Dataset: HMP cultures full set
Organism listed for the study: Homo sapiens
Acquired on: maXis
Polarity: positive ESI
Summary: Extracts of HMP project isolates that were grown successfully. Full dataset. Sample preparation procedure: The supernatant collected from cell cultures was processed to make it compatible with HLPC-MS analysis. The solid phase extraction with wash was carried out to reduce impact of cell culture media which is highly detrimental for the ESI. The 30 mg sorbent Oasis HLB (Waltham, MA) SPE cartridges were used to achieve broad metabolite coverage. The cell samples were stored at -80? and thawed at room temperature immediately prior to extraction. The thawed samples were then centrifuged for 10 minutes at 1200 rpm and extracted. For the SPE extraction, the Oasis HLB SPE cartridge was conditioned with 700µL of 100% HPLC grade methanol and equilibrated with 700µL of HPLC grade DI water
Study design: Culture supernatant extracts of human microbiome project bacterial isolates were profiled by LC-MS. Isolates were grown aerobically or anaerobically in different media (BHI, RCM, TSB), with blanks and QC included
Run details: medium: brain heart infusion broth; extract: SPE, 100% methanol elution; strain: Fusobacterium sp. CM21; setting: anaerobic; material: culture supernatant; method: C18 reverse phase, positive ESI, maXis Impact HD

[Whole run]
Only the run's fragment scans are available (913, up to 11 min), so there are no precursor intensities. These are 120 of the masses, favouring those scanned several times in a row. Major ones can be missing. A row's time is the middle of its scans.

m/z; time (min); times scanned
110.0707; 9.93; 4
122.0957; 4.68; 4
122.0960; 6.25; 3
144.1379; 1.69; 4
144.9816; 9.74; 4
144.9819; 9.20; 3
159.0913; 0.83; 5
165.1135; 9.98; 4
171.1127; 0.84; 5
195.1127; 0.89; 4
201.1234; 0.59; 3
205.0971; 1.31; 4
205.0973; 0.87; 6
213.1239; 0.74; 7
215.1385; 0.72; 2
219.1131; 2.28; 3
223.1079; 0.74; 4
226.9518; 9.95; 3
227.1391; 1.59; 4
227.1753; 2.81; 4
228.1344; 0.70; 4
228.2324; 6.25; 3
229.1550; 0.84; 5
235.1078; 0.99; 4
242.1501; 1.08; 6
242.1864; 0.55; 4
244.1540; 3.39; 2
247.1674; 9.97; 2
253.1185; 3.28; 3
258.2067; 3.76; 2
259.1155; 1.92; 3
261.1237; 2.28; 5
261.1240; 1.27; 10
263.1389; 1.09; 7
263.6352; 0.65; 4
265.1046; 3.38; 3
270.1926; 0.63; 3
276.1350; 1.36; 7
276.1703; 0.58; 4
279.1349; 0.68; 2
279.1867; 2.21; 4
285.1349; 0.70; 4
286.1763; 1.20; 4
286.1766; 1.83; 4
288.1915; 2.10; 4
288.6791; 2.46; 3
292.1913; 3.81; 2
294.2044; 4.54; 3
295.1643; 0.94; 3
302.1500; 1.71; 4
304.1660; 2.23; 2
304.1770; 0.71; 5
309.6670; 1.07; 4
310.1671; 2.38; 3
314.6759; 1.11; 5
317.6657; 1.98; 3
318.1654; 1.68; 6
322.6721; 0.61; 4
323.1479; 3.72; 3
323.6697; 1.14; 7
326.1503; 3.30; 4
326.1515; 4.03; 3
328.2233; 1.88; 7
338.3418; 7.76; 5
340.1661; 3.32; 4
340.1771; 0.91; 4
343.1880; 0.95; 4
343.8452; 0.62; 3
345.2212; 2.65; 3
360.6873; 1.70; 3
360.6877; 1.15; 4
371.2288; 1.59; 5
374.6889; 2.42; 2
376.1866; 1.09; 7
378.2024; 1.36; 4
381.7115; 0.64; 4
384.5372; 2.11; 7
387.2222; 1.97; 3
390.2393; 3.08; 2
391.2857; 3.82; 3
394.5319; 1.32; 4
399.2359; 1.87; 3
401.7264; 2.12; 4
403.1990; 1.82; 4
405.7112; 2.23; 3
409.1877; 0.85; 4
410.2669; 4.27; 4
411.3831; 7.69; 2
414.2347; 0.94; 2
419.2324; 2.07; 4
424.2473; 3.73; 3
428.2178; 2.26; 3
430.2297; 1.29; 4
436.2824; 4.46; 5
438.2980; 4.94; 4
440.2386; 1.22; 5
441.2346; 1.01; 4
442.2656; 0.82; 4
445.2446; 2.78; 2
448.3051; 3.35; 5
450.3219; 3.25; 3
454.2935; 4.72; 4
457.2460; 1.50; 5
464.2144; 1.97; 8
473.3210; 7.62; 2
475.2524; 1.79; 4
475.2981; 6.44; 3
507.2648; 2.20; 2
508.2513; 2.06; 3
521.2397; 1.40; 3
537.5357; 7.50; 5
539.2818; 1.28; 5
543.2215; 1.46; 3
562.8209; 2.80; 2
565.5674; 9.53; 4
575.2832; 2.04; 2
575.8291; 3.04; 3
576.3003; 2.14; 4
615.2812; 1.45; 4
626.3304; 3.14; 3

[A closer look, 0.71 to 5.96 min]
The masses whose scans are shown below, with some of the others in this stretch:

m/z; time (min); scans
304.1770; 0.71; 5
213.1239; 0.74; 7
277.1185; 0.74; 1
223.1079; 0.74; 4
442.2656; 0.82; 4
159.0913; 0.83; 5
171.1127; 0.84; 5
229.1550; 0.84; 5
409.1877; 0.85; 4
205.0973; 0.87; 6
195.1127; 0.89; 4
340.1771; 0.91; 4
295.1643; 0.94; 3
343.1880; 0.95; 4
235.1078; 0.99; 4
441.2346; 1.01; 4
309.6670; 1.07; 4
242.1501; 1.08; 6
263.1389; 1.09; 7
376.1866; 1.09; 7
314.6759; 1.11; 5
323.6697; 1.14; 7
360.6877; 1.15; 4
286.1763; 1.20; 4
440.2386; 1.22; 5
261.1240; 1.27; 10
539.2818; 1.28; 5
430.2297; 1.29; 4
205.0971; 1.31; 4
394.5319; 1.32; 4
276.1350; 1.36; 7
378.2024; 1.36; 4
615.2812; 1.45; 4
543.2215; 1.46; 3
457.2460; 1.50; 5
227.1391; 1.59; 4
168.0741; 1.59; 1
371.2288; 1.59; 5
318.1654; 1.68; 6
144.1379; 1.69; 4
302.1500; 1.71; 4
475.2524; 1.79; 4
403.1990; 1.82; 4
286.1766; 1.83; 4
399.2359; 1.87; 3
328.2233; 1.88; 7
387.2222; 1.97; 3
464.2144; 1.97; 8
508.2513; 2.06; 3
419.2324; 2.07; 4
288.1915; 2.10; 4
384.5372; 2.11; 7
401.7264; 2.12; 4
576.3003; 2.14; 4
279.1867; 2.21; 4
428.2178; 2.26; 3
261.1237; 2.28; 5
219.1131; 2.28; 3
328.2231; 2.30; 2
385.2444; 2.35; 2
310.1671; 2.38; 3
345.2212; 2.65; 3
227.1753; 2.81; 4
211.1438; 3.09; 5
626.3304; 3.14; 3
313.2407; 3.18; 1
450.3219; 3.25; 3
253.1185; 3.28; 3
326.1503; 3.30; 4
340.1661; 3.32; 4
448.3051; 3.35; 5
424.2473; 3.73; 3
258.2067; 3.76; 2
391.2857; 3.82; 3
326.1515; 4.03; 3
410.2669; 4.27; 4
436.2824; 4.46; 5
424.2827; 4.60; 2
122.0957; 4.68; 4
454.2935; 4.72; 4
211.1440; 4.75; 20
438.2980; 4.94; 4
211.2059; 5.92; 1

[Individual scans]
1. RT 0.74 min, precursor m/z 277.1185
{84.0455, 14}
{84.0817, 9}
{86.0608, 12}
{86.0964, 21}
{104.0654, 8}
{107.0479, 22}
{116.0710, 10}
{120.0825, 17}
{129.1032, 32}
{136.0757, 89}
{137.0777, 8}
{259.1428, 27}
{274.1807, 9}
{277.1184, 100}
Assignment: Ion C14H17N2O4+, likely [M+H]+ of C14H16N2O4; structure open. Confidence 0.83.
Peaks: m/z 277.1184 precursor; m/z 136.0757 C8H10NO+ loss of C6H7NO3; m/z 129.1032 C6H13N2O+ loss of C8H4O3; m/z 116.0710 C5H10NO2+ loss of C9H7NO2; m/z 107.0479 C7H7O+ loss of C7H10N2O3; m/z 86.0964 C5H12N+ loss of C9H5NO4; m/z 86.0608 C4H8NO+ loss of C10H9NO3; m/z 84.0817 C5H10N+ loss of C9H7NO4; m/z 84.0455 C4H6NO+ loss of C10H11NO3

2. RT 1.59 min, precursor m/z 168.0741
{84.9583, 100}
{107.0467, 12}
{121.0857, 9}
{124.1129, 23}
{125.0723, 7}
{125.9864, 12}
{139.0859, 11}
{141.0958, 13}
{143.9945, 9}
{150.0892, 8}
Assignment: Unassigned.

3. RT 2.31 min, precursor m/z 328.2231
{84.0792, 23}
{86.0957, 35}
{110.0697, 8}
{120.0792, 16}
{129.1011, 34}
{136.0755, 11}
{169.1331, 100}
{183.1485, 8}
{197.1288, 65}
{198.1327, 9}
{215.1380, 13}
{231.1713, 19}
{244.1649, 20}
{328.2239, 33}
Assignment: Ion C16H30N3O4+, likely [M+H]+ of C16H29N3O4; structure open. Confidence 0.94.
Peaks: m/z 328.2239 precursor; m/z 244.1649 C11H22N3O3+ loss of C5H8O; m/z 231.1713 C11H23N2O3+ loss of C5H7NO; m/z 215.1380 C10H19N2O3+ loss of C6H11NO; m/z 197.1288 C10H17N2O2+ loss of C6H13NO2; m/z 183.1485 C10H19N2O+ loss of C6H11NO3; m/z 169.1331 C9H17N2O+ loss of C7H13NO3; m/z 136.0755 C8H10NO+ loss of C8H20N2O3; m/z 129.1011 C6H13N2O+ loss of C10H17NO3; m/z 86.0957 C5H12N+

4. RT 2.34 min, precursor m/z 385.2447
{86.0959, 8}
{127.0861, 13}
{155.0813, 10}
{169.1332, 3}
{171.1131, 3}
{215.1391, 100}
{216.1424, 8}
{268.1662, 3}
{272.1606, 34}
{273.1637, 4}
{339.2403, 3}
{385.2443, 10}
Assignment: Ion C18H33N4O5+, likely [M+H]+ of C18H32N4O5; structure open. Confidence 1.00. Class: Polypeptides.
Ranked candidates for C18H32N4O5 [M+H]+: CCC(C)C(N)C(=O)NCC(=O)N1CCCC1C(=O)NC(C(=O)O)C(C)C (in silico): 11%; CC(C)CC(N)C(=O)NCC(=O)N1CCCC1C(=O)NC(C(=O)O)C(C)C (in silico): 11%; not listed: 78%
Peaks: m/z 385.2443 precursor; m/z 272.1606 C12H22N3O4+ loss of C6H11NO; m/z 215.1391 C10H19N2O3+ loss of C8H14N2O2; m/z 155.0813 C7H11N2O2+; m/z 127.0861 C6H11N2O+; m/z 86.0959 C5H12N+

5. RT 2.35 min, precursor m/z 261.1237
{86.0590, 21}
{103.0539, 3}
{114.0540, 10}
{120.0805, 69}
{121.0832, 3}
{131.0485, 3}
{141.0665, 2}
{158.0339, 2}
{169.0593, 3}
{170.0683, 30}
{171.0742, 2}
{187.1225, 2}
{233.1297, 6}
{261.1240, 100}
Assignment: C14H16N2O3, [M+H]+: cyclo(Phe-4-Hyp) or an isomer (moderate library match). O=C1NC(Cc2ccccc2)C(=O)N2CC(O)CC12. Class: Carboxylic acids and derivatives.
Peaks: m/z 261.1240 precursor; m/z 233.1297 C13H17N2O2+ loss of CO; m/z 187.1225 C12H15N2+ loss of C2H2O3; m/z 170.0683 C7H10N2O3+•; m/z 131.0485 C9H7O+ loss of C5H10N2O2; m/z 120.0805 C8H10N+ loss of C6H7NO3; m/z 114.0540 C5H8NO2+ loss of C9H9NO; m/z 103.0539 C8H7+ loss of C6H10N2O3

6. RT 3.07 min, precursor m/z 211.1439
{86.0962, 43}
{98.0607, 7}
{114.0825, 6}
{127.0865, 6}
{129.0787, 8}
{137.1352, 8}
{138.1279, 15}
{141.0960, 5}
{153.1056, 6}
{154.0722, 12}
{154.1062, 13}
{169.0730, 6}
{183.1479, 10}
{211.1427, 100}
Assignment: Ion formula C11H19N2O2+; adduct and structure open. Confidence 0.97. Class: Carboxylic acids and derivatives.
Ranked candidates for C11H18N2O2 [M+H]+: Cyclo(proline-leucine), CC(C)CC1NC(=O)C2CCCN2C1=O: 11%; not listed: 89%
Peaks: m/z 211.1427 precursor; m/z 183.1479 C10H19N2O+ loss of CO; m/z 154.0722 C7H10N2O2+•; m/z 138.1279 C9H16N+ loss of C2H3NO2; m/z 127.0865 C6H11N2O+ loss of C5H8O; m/z 98.0607 C5H8NO+ loss of C6H11NO; m/z 86.0962 C5H12N+ loss of C6H7NO2

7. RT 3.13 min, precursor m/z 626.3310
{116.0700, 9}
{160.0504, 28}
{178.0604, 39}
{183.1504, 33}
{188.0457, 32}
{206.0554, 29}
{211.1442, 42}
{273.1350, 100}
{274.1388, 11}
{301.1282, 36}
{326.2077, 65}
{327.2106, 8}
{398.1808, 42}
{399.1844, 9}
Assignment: Ion C31H44N7O7+, likely [M+H]+ of C31H43N7O7; structure open. Confidence 0.96. Class: Carboxylic acids and derivatives.
Peaks: m/z 398.1808 C20H24N5O4+; m/z 273.1350 C14H17N4O2+; m/z 211.1442 C11H19N2O2+; m/z 206.0554 C9H8N3O3+; m/z 188.0457 C9H6N3O2+; m/z 178.0604 C8H8N3O2+; m/z 160.0504 C8H6N3O+; m/z 116.0700 C5H10NO2+

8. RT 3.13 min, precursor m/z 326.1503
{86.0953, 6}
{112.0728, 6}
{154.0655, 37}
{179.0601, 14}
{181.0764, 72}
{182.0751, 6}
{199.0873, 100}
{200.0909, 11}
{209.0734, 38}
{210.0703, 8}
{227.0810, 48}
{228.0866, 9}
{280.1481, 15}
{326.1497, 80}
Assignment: Ion C18H20N3O3+, likely [M+H]+ of C18H19N3O3; structure open. Confidence 0.93.
Ranked candidates for C18H19N3O3 [M+H]+: Cc1nc(C(=O)NC(C(=O)O)C(C)C)cc2c1[nH]c1ccccc12: 21%; not listed: 79%
Peaks: m/z 326.1497 precursor; m/z 227.0810 C13H11N2O2+ loss of C5H9NO; m/z 199.0873 C12H11N2O+ loss of C6H9NO2; m/z 181.0764 C12H9N2+ loss of C6H11NO3; m/z 179.0601 C12H7N2+ loss of C6H13NO3; m/z 154.0655 C11H8N+ loss of C7H12N2O3; m/z 86.0953 C5H12N+

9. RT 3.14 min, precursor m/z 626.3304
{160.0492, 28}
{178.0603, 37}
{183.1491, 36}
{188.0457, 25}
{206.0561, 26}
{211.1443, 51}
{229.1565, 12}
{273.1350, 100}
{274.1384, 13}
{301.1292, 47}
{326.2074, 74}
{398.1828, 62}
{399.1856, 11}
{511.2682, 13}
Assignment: Ion C31H44N7O7+, likely [M+H]+ of C31H43N7O7; structure open. Confidence 0.96. Class: Carboxylic acids and derivatives.
Peaks: m/z 398.1828 C20H24N5O4+; m/z 273.1350 C14H17N4O2+; m/z 211.1443 C11H19N2O2+; m/z 206.0561 C9H8N3O3+; m/z 188.0457 C9H6N3O2+; m/z 183.1491 C10H19N2O+; m/z 178.0603 C8H8N3O2+

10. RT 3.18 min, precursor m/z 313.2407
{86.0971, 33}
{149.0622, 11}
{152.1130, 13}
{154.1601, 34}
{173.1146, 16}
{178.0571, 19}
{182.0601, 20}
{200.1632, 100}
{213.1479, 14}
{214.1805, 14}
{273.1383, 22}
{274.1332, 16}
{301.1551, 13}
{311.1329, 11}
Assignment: By mass alone: 86.0971 C5H12N+. Possible markers: 86.0971 (leucine or isoleucine immonium).

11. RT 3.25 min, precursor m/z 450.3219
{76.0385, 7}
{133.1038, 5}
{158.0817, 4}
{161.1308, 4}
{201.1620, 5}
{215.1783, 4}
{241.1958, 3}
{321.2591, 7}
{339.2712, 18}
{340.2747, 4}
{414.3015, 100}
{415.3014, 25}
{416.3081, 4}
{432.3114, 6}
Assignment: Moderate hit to Glycoursodeoxycholic acid, CC(CCC(=O)NCC(=O)O)C1CCC2C3C(O)CC4CC(O)CCC4(C)C3CCC12C; C26H43NO5 as [M+H]+. The formula is firmer than the structure. The spectrum does not separate it from glycodeoxycholic acid (CC(CCC(=O)NCC(=O)O)C1CCC2C3CCC4CC(O)CCC4(C)C3CC(O)C12C).
Peaks: m/z 432.3114 C26H42NO4+ loss of H2O; m/z 414.3015 C26H40NO3+ loss of 2 H2O; m/z 321.2591 C24H33+; m/z 215.1783 C16H23+; m/z 201.1620 C15H21+; m/z 158.0817 C7H12NO3+

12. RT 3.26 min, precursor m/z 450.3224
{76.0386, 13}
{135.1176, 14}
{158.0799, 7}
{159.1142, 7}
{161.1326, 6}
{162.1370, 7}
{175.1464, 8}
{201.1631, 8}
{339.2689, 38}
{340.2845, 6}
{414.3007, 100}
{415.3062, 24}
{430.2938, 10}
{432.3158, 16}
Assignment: Glycoursodeoxycholic acid, CC(CCC(=O)NCC(=O)O)C1CCC2C3C(O)CC4CC(O)CCC4(C)C3CCC12C or a close isomer (C26H43NO5, [M+H]+). Confidence 0.91. Class: Steroids and steroid derivatives.
Peaks: m/z 414.3007 C26H40NO3+ loss of 2 H2O; m/z 340.2845 C20H38NO3+ loss of C6H6O2; m/z 339.2689 C24H35O+; m/z 201.1631 C15H21+; m/z 161.1326 C12H17+; m/z 158.0799 C7H12NO3+; m/z 135.1176 C10H15+; m/z 76.0386 C2H6NO2+

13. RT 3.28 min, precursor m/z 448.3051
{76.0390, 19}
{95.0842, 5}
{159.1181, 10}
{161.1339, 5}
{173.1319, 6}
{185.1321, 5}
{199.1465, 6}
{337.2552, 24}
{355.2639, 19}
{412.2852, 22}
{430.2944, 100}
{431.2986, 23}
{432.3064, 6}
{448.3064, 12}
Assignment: Ion formula C26H42NO5+; adduct and structure open. Confidence 1.00. Class: Steroids and steroid derivatives.
Peaks: m/z 448.3064 precursor; m/z 430.2944 C26H40NO4+ loss of H2O; m/z 412.2852 C26H38NO3+ loss of 2 H2O; m/z 355.2639 C24H35O2+ loss of C2H7NO3; m/z 199.1465 C15H19+; m/z 185.1321 C14H17+; m/z 173.1319 C13H17+; m/z 95.0842 C7H11+; m/z 76.0390 C2H6NO2+

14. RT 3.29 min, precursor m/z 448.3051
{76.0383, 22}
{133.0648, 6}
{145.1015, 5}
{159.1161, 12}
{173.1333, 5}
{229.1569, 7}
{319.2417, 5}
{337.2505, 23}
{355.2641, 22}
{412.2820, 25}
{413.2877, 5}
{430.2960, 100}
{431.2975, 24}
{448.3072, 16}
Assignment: Ion formula C26H42NO5+; adduct and structure open. Confidence 1.00. Class: Steroids and steroid derivatives.
Peaks: m/z 448.3072 precursor; m/z 430.2960 C26H40NO4+ loss of H2O; m/z 412.2820 C26H38NO3+ loss of 2 H2O; m/z 355.2641 C24H35O2+ loss of C2H7NO3; m/z 337.2505 C24H33O+; m/z 319.2417 C24H31+; m/z 229.1569 C16H21O+; m/z 173.1333 C13H17+; m/z 159.1161 C12H15+; m/z 145.1015 C11H13+; m/z 133.0648 C9H9O+; m/z 76.0383 C2H6NO2+

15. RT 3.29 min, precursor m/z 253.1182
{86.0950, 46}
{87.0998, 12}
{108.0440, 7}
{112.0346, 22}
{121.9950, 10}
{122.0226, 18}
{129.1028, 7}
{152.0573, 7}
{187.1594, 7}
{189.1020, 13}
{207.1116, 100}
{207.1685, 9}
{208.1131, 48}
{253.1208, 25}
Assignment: Ion C12H17N2O4+, likely [M+H]+ of C12H16N2O4; structure open. Confidence 0.94. Class: Carboxylic acids and derivatives.
Peaks: m/z 253.1208 precursor; m/z 207.1116 C11H15N2O2+ loss of CH2O2; m/z 189.1020 C11H13N2O+ loss of CH2O2 + H2O; m/z 129.1028 C6H13N2O+ loss of C6H4O3; m/z 122.0226 C6H4NO2+ loss of C6H13NO2; m/z 108.0440 C6H6NO+ loss of C6H11NO3; m/z 86.0950 C5H12N+ loss of C7H5NO4

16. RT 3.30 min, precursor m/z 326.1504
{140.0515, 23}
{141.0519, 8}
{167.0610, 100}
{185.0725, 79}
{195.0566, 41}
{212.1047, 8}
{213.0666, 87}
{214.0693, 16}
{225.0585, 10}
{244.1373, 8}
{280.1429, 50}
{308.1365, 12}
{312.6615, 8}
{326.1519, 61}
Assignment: Ion C18H20N3O3+, likely [M+H]+ of C18H19N3O3; structure open. Confidence 0.99.
Ranked candidates for C18H19N3O3 [M+H]+: CC(C)CC(NC(=O)c1cc2c(cn1)[nH]c1ccccc12)C(=O)O: 19%; CCC(C)C(NC(=O)c1cc2c(cn1)[nH]c1ccccc12)C(=O)O: 18%; not listed: 63%
Peaks: m/z 326.1519 precursor; m/z 308.1365 C18H18N3O2+ loss of H2O; m/z 280.1429 C17H18N3O+ loss of CH2O2; m/z 213.0666 C12H9N2O2+ loss of C6H11NO; m/z 167.0610 C11H7N2+ loss of C7H13NO3

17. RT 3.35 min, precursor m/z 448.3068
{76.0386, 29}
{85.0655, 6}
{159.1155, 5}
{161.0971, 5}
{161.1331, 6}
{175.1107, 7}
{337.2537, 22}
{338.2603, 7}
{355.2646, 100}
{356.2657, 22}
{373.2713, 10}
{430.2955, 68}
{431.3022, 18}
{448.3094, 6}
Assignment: Ion C26H42NO5+, likely [M+H]+ of C26H41NO5; structure open. Confidence 0.96. Class: Steroids and steroid derivatives.
Ranked candidates for C26H41NO5 [M+H]+: 7-oxo-glycolithocholate, CC(CCC(=O)NCC(=O)O)C1CCC2C3C(=O)CC4CC(O)CCC4(C)C3CCC12C: 13%; CC(CCC(=O)NCC(=O)O)C1CCC2C3CC(=O)C4CC(O)CCC4(C)C3CCC12C (in silico): 4%; not listed: 83%
Peaks: m/z 448.3094 precursor; m/z 431.3022 C26H41NO4+•; m/z 430.2955 C26H40NO4+ loss of H2O; m/z 373.2713 C24H37O3+ loss of C2H5NO2; m/z 355.2646 C24H35O2+ loss of C2H7NO3; m/z 337.2537 C24H33O+; m/z 175.1107 C12H15O+; m/z 161.1331 C12H17+; m/z 159.1155 C12H15+; m/z 85.0655 C5H9O+; m/z 76.0386 C2H6NO2+

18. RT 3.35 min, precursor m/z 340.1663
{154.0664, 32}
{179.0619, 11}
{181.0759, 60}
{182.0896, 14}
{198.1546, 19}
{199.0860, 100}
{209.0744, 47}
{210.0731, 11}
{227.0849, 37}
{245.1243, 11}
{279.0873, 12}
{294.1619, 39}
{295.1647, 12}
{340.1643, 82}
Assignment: Ion C19H22N3O3+, likely [M+H]+ of C19H21N3O3; structure open. Confidence 0.94.
Ranked candidates for C19H21N3O3 [M+H]+: CCC(C)C(NC(=O)c1cc2c([nH]c3ccccc32)c(C)n1)C(=O)O: 7%; Cc1nc(C(=O)NC(CC(C)C)C(=O)O)cc2c1[nH]c1ccccc12: 4%; not listed: 89%
Peaks: m/z 340.1643 precursor; m/z 294.1619 C18H20N3O+ loss of CH2O2; m/z 279.0873 C17H13NO3+•; m/z 227.0849 C18H11+; m/z 199.0860 C12H11N2O+ loss of C7H11NO2; m/z 181.0759 C12H9N2+ loss of C7H13NO3

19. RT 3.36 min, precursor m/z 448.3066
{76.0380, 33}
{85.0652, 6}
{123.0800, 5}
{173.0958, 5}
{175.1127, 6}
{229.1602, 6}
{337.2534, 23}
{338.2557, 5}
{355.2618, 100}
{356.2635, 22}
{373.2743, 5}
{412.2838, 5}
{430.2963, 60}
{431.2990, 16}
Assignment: Ion formula C26H42NO5+; adduct and structure open. Confidence 0.99. Class: Steroids and steroid derivatives.
Peaks: m/z 430.2963 C26H40NO4+ loss of H2O; m/z 412.2838 C26H38NO3+ loss of 2 H2O; m/z 373.2743 C24H37O3+ loss of C2H5NO2; m/z 355.2618 C24H35O2+ loss of C2H7NO3; m/z 337.2534 C24H33O+; m/z 175.1127 C12H15O+; m/z 173.0958 C12H13O+; m/z 123.0800 C8H11O+; m/z 85.0652 C5H9O+; m/z 76.0380 C2H6NO2+

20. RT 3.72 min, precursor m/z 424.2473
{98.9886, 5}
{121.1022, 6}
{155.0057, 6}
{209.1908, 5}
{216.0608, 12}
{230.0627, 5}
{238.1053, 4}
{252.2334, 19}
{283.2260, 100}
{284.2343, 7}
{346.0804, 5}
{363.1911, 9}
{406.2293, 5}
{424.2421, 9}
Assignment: Level 3: LPE 14:1 | C19H38NO7P | [M+H]+.
Peaks: m/z 424.2421 precursor; m/z 363.1911 C17H32O6P+ loss of C2H7NO; m/z 283.2260 C17H31O3+ loss of C2H8NO4P; m/z 252.2334 C16H30NO+ loss of C3H9O6P; m/z 209.1908 C14H25O+; m/z 121.1022 C9H13+

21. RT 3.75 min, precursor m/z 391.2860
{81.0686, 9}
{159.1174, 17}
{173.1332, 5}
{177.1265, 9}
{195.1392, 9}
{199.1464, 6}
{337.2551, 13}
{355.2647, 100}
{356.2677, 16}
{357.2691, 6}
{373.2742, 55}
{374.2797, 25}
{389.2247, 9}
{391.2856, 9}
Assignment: Ion formula C24H39O4+; adduct and structure open. Confidence 1.00. Class: Steroids and steroid derivatives.
Peaks: m/z 391.2856 precursor; m/z 373.2742 C24H37O3+ loss of H2O; m/z 355.2647 C24H35O2+ loss of 2 H2O; m/z 199.1464 C15H19+ loss of C9H20O4; m/z 177.1265 C12H17O+; m/z 173.1332 C13H17+; m/z 159.1174 C12H15+; m/z 81.0686 C6H9+

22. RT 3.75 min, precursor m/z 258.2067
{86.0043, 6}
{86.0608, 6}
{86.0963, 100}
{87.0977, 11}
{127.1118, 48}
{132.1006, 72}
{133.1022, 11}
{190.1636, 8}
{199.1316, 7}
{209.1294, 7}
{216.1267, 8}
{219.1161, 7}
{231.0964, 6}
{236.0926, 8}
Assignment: Ion C14H28NO3+, likely [M+H]+ of C14H27NO3; structure open. Confidence 0.95. Class: Carboxylic acids and derivatives.
Ranked candidates for C14H27NO3 [M+H]+: Leu-C8:0, CCCCCCCC(=O)NC(CC(C)C)C(=O)O: 14%; 3-methyl-2-(octanoylamino)pentanoic acid, CCCCCCCC(=O)NC(C(=O)O)C(C)CC (in silico): 6%; not listed: 80%
Peaks: m/z 199.1316 C11H19O3+ loss of C3H9N; m/z 132.1006 C6H14NO2+ loss of C8H14O; m/z 127.1118 C8H15O+ loss of C6H13NO2; m/z 86.0963 C5H12N+ loss of C9H16O3; m/z 86.0608 C4H8NO+ loss of C10H20O2

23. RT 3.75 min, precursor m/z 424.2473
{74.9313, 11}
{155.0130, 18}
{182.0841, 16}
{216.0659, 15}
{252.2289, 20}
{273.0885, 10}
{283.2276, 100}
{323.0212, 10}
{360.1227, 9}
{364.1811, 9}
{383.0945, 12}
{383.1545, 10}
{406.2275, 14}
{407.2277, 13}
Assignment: Fragments are those of a lysophosphatidylethanolamine. Mass fits LPE 14:1, C19H38NO7P, as [M+H]+.
Peaks: m/z 283.2276 C17H31O3+ loss of C2H8NO4P

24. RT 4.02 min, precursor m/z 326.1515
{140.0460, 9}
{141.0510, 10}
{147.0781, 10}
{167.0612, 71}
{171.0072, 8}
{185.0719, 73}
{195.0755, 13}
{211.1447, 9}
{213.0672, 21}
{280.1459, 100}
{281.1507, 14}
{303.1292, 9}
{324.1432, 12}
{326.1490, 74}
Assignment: Ion C18H20N3O3+, likely [M+H]+ of C18H19N3O3; structure open. Confidence 0.93.
Ranked candidates for C18H19N3O3 [M+H]+: CCC(C)C(NC(=O)c1cc2c(cn1)[nH]c1ccccc12)C(=O)O: 12%; CCC(C)C(NC(=O)c1nccc2c1[nH]c1ccccc12)C(=O)O (in silico): 9%; CC(C)CC(NC(=O)c1cc2c(cn1)[nH]c1ccccc12)C(=O)O: 5%; not listed: 74%
Peaks: m/z 280.1459 C17H18N3O+ loss of CH2O2; m/z 195.0755 C9H11N2O3+ loss of C9H9N; m/z 185.0719 C11H9N2O+ loss of C7H11NO2; m/z 167.0612 C11H7N2+ loss of C7H13NO3; m/z 140.0460 C5H6N3O2+ loss of C13H14O

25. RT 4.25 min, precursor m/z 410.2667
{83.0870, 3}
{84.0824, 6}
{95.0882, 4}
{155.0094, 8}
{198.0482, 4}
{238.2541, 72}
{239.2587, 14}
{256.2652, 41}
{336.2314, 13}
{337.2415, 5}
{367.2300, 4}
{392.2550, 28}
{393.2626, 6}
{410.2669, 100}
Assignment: Lipid LPE O-14:1 (C19H40NO6P, [M+H]+); chains and positions are not fixed. Confidence 0.90.
Peaks: m/z 410.2669 precursor; m/z 392.2550 C19H39NO5P+ loss of H2O; m/z 336.2314 C16H35NO4P+ loss of C3H6O2; m/z 238.2541 C16H32N+ loss of C3H9O6P; m/z 155.0094 C3H8O5P+

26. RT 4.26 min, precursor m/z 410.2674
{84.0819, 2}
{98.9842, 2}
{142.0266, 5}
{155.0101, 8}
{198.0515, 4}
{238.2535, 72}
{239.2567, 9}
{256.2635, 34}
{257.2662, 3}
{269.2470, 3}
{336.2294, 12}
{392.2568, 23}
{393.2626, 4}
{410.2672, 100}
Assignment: Lipid LPE O-14:1 (C19H40NO6P, [M+H]+); chains and positions are not fixed. Confidence 0.92.
Peaks: m/z 410.2672 precursor; m/z 392.2568 C19H39NO5P+ loss of H2O; m/z 336.2294 C16H35NO4P+ loss of C3H6O2; m/z 256.2635 C16H34NO+ loss of C3H7O5P; m/z 238.2535 C16H32N+ loss of C3H9O6P; m/z 198.0515 C5H13NO5P+; m/z 155.0101 C3H8O5P+; m/z 142.0266 C2H9NO4P+

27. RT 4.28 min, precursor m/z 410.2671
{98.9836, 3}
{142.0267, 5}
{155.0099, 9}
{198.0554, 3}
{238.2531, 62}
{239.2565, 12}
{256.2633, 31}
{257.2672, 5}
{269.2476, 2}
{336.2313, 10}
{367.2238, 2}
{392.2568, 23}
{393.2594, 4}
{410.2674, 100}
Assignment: Lipid LPE O-14:1 (C19H40NO6P, [M+H]+); chains and positions are not fixed. Confidence 0.92.
Peaks: m/z 410.2674 precursor; m/z 392.2568 C19H39NO5P+ loss of H2O; m/z 336.2313 C16H35NO4P+ loss of C3H6O2; m/z 256.2633 C16H34NO+ loss of C3H7O5P; m/z 238.2531 C16H32N+ loss of C3H9O6P; m/z 155.0099 C3H8O5P+; m/z 142.0267 C2H9NO4P+; m/z 98.9836 H4O4P+

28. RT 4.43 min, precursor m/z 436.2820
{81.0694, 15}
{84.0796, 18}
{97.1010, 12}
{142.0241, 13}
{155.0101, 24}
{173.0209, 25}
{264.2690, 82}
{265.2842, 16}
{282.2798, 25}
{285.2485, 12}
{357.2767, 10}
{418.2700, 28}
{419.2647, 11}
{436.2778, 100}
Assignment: Ion formula C21H43NO6P+; adduct and structure open. Confidence 0.95.
Peaks: m/z 436.2778 precursor; m/z 418.2700 C21H41NO5P+ loss of H2O; m/z 282.2798 C18H36NO+ loss of C3H7O5P; m/z 264.2690 C18H34N+ loss of C3H9O6P; m/z 173.0209 C3H10O6P+; m/z 155.0101 C3H8O5P+; m/z 97.1010 C7H13+; m/z 84.0796 C5H10N+; m/z 81.0694 C6H9+

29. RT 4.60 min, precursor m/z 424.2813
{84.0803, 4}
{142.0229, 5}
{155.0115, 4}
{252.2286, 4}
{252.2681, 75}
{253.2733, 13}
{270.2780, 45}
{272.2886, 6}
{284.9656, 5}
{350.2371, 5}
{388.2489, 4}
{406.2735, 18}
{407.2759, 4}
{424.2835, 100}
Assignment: Tentatively the lipid LPE O-15:1 (C20H42NO6P, [M+H]+). This scan alone may not settle the call. Confidence 0.68.
Peaks: m/z 424.2835 precursor; m/z 406.2735 C20H41NO5P+ loss of H2O; m/z 270.2780 C17H36NO+ loss of C3H7O5P; m/z 252.2681 C17H34N+ loss of C3H9O6P; m/z 84.0803 C5H10N+

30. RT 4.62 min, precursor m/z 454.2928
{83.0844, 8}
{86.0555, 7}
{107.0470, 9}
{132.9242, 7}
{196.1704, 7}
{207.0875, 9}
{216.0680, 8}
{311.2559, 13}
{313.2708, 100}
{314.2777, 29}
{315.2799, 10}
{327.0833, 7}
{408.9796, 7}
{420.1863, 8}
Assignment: Fragments are those of a lysophosphatidylethanolamine. Mass fits LPE 16:0, C21H44NO7P, as [M+H]+. Branching and the place of the chain on the backbone are not determined.
Peaks: m/z 313.2708 C19H37O3+ loss of C2H8NO4P; m/z 311.2559 C19H35O3+; m/z 196.1704 C12H22NO+; m/z 83.0844 C6H11+

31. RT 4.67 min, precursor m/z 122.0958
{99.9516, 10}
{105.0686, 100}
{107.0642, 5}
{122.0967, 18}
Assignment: Ion formula C8H12N+; adduct and structure open. Confidence 0.97.
Peaks: m/z 122.0967 precursor; m/z 105.0686 C8H9+ loss of NH3

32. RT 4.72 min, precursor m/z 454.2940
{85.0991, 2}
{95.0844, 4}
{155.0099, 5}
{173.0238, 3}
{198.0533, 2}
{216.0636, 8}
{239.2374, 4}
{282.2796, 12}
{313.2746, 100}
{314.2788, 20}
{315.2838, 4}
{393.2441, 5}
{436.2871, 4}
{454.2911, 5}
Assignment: Fragments are those of a lysophosphatidylethanolamine. Mass fits LPE 16:0, C21H44NO7P, as [M+H]+.
Peaks: m/z 454.2911 precursor; m/z 313.2746 C19H37O3+ loss of C2H8NO4P; m/z 282.2796 C18H36NO+ loss of C3H9O6P; m/z 155.0099 C3H8O5P+; m/z 95.0844 C7H11+

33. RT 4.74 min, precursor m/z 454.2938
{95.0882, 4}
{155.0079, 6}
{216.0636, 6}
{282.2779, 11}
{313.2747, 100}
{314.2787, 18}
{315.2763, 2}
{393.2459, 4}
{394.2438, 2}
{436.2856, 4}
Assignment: lysophosphatidylethanolamine; LPE 16:0; C21H44NO7P; [M+H]+. The spectrum gives chain length, not branching or attachment site.
Peaks: m/z 313.2747 C19H37O3+ loss of C2H8NO4P; m/z 282.2779 C18H36NO+ loss of C3H9O6P

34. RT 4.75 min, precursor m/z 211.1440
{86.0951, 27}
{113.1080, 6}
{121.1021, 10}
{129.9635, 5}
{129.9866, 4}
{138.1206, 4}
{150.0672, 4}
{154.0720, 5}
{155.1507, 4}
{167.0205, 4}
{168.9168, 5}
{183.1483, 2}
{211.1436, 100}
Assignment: Ion C11H19N2O2+, likely [M+H]+ of C11H18N2O2; structure open. Confidence 0.93.
Peaks: m/z 211.1436 precursor; m/z 183.1483 C10H19N2O+ loss of CO; m/z 150.0672 C9H10O2+•; m/z 121.1021 C9H13+ loss of C2H6N2O2; m/z 113.1080 C6H13N2+ loss of C5H6O2; m/z 86.0951 C5H12N+ loss of C6H7NO2

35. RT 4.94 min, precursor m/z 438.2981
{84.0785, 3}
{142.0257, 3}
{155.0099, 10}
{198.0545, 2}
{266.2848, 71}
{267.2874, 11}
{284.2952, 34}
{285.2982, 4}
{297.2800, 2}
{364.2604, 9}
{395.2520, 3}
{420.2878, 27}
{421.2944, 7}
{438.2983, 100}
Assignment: Tentative: LPE O-16:1 (C21H44NO6P, [M+H]+). Class: ether lysophosphatidylethanolamine.
Peaks: m/z 438.2983 precursor; m/z 420.2878 C21H43NO5P+ loss of H2O; m/z 364.2604 C18H39NO4P+ loss of C3H6O2; m/z 284.2952 C18H38NO+ loss of C3H7O5P; m/z 266.2848 C18H36N+ loss of C3H9O6P; m/z 155.0099 C3H8O5P+; m/z 142.0257 C2H9NO4P+

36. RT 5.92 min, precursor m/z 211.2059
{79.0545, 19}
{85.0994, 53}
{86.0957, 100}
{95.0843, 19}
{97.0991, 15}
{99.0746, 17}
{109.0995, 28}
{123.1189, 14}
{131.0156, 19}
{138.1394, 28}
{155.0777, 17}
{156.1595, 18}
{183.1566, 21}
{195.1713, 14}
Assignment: No confident match or formula.

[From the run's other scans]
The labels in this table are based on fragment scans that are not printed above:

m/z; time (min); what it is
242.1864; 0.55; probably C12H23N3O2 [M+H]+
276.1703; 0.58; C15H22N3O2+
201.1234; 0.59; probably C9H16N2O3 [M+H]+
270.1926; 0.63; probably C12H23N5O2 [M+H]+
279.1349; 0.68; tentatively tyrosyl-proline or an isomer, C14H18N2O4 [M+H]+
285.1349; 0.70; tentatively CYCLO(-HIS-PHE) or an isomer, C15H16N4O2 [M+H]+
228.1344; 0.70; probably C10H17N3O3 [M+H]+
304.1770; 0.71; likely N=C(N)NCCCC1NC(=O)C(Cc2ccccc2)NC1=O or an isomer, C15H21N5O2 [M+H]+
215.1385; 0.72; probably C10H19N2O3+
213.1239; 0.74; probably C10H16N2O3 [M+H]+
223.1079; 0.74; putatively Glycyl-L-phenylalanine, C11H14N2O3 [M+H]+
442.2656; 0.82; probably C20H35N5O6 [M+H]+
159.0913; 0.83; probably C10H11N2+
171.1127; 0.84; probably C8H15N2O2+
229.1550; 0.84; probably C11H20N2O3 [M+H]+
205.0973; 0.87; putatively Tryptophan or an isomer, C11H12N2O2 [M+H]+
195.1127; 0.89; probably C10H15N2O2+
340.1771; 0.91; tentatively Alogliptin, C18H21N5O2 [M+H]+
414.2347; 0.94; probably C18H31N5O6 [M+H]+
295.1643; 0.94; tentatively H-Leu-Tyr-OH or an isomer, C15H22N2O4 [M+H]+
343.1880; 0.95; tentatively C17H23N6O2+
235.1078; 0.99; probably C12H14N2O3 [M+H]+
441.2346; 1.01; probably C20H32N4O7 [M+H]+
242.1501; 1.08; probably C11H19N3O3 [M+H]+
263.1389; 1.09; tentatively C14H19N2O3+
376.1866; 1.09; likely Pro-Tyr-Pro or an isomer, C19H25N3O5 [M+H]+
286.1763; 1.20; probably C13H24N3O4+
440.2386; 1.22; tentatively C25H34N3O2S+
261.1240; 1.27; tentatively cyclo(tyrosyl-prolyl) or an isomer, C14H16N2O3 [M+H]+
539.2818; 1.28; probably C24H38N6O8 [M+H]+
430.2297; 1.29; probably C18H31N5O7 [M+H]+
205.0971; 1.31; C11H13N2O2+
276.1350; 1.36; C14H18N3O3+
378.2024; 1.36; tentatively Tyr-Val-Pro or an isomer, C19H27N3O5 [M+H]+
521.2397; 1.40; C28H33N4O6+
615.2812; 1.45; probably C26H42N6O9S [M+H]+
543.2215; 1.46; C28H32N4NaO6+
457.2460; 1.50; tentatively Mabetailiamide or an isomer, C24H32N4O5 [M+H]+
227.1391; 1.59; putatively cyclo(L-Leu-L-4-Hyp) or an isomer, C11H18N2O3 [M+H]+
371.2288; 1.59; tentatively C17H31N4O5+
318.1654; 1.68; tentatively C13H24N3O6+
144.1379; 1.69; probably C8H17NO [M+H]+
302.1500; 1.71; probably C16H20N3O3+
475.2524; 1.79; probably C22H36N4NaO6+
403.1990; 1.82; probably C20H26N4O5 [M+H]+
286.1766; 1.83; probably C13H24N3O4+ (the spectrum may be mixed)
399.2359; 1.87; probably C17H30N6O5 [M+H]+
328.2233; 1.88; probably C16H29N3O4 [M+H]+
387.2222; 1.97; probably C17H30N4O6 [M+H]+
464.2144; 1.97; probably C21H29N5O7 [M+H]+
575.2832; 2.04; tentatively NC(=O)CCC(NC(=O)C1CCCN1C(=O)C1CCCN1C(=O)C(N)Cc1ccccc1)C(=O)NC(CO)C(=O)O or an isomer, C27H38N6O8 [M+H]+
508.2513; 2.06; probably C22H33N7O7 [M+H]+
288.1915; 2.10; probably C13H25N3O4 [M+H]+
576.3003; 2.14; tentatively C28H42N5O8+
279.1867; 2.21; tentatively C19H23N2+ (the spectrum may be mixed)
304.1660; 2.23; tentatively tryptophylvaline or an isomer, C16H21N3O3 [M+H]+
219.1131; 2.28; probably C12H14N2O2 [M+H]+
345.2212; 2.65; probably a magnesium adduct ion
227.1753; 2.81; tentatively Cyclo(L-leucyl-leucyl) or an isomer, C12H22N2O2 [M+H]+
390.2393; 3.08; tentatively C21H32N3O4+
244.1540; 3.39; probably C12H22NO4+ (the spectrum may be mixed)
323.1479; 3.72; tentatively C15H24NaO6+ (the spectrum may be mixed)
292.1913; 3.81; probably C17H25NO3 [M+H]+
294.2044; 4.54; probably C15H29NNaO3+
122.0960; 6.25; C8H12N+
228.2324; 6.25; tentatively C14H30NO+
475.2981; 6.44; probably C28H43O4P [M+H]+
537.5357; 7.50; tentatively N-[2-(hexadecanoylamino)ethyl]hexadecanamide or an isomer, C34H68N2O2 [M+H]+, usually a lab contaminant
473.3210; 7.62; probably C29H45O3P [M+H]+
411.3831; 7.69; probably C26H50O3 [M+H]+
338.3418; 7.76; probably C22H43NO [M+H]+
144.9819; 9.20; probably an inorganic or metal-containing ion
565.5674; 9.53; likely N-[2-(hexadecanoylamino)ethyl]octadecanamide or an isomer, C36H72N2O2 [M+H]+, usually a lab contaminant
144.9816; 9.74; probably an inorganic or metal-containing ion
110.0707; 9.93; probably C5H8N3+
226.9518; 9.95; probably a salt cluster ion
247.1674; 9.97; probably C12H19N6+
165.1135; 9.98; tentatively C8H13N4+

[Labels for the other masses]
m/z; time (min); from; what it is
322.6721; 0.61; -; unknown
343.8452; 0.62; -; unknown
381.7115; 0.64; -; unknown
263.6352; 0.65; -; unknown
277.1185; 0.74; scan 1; probably C14H16N2O4 [M+H]+
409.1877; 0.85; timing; probably [2M+H]+ of the molecule that gives 205.0973 (putatively Tryptophan or an isomer)
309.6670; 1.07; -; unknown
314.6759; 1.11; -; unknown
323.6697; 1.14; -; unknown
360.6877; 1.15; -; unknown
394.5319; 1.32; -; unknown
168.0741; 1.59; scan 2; unknown
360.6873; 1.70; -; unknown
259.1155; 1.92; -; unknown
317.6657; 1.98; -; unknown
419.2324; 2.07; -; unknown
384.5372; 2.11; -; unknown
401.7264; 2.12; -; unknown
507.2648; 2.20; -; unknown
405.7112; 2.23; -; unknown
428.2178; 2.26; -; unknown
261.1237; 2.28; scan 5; tentatively cyclo(Phe-4-Hyp) or an isomer, C14H16N2O3 [M+H]+
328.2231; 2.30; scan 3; probably C16H29N3O4 [M+H]+
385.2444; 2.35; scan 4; probably C18H32N4O5 [M+H]+
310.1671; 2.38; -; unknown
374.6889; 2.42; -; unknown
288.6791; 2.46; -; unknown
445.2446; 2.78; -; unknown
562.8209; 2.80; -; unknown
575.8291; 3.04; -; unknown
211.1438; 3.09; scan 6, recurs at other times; C11H19N2O2+ (perhaps background, or a peak's tail)
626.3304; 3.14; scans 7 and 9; probably C31H43N7O7 [M+H]+
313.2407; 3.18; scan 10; unknown
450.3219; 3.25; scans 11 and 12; Glycoursodeoxycholic acid or an isomer, C26H43NO5 [M+H]+
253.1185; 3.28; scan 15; probably C12H16N2O4 [M+H]+
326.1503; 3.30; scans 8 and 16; probably C18H19N3O3 [M+H]+
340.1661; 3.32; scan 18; probably C19H21N3O3 [M+H]+
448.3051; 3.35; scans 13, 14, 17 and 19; probably C26H41NO5 [M+H]+
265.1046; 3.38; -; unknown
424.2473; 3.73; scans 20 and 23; LPE 14:1, C19H38NO7P [M+H]+
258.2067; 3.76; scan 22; probably C14H27NO3 [M+H]+
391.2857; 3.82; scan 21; C24H39O4+
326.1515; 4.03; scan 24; probably C18H19N3O3 [M+H]+
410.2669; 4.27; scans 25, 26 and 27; LPE O-14:1, C19H40NO6P [M+H]+
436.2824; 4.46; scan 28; C21H43NO6P+
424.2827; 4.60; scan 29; tentatively LPE O-15:1, C20H42NO6P [M+H]+
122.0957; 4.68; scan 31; C8H12N+
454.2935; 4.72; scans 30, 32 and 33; LPE 16:0, C21H44NO7P [M+H]+
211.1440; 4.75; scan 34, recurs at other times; probably C11H18N2O2 [M+H]+ (perhaps background, or a peak's tail)
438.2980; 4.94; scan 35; tentatively LPE O-16:1 or an isomer, C21H44NO6P [M+H]+
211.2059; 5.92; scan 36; unknown

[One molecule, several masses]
- At 0.87 min, 2 masses probably come from one molecule, putatively Tryptophan or an isomer (C11H12N2O2): 205.0973 [M+H]+ and 409.1877 [2M+H]+.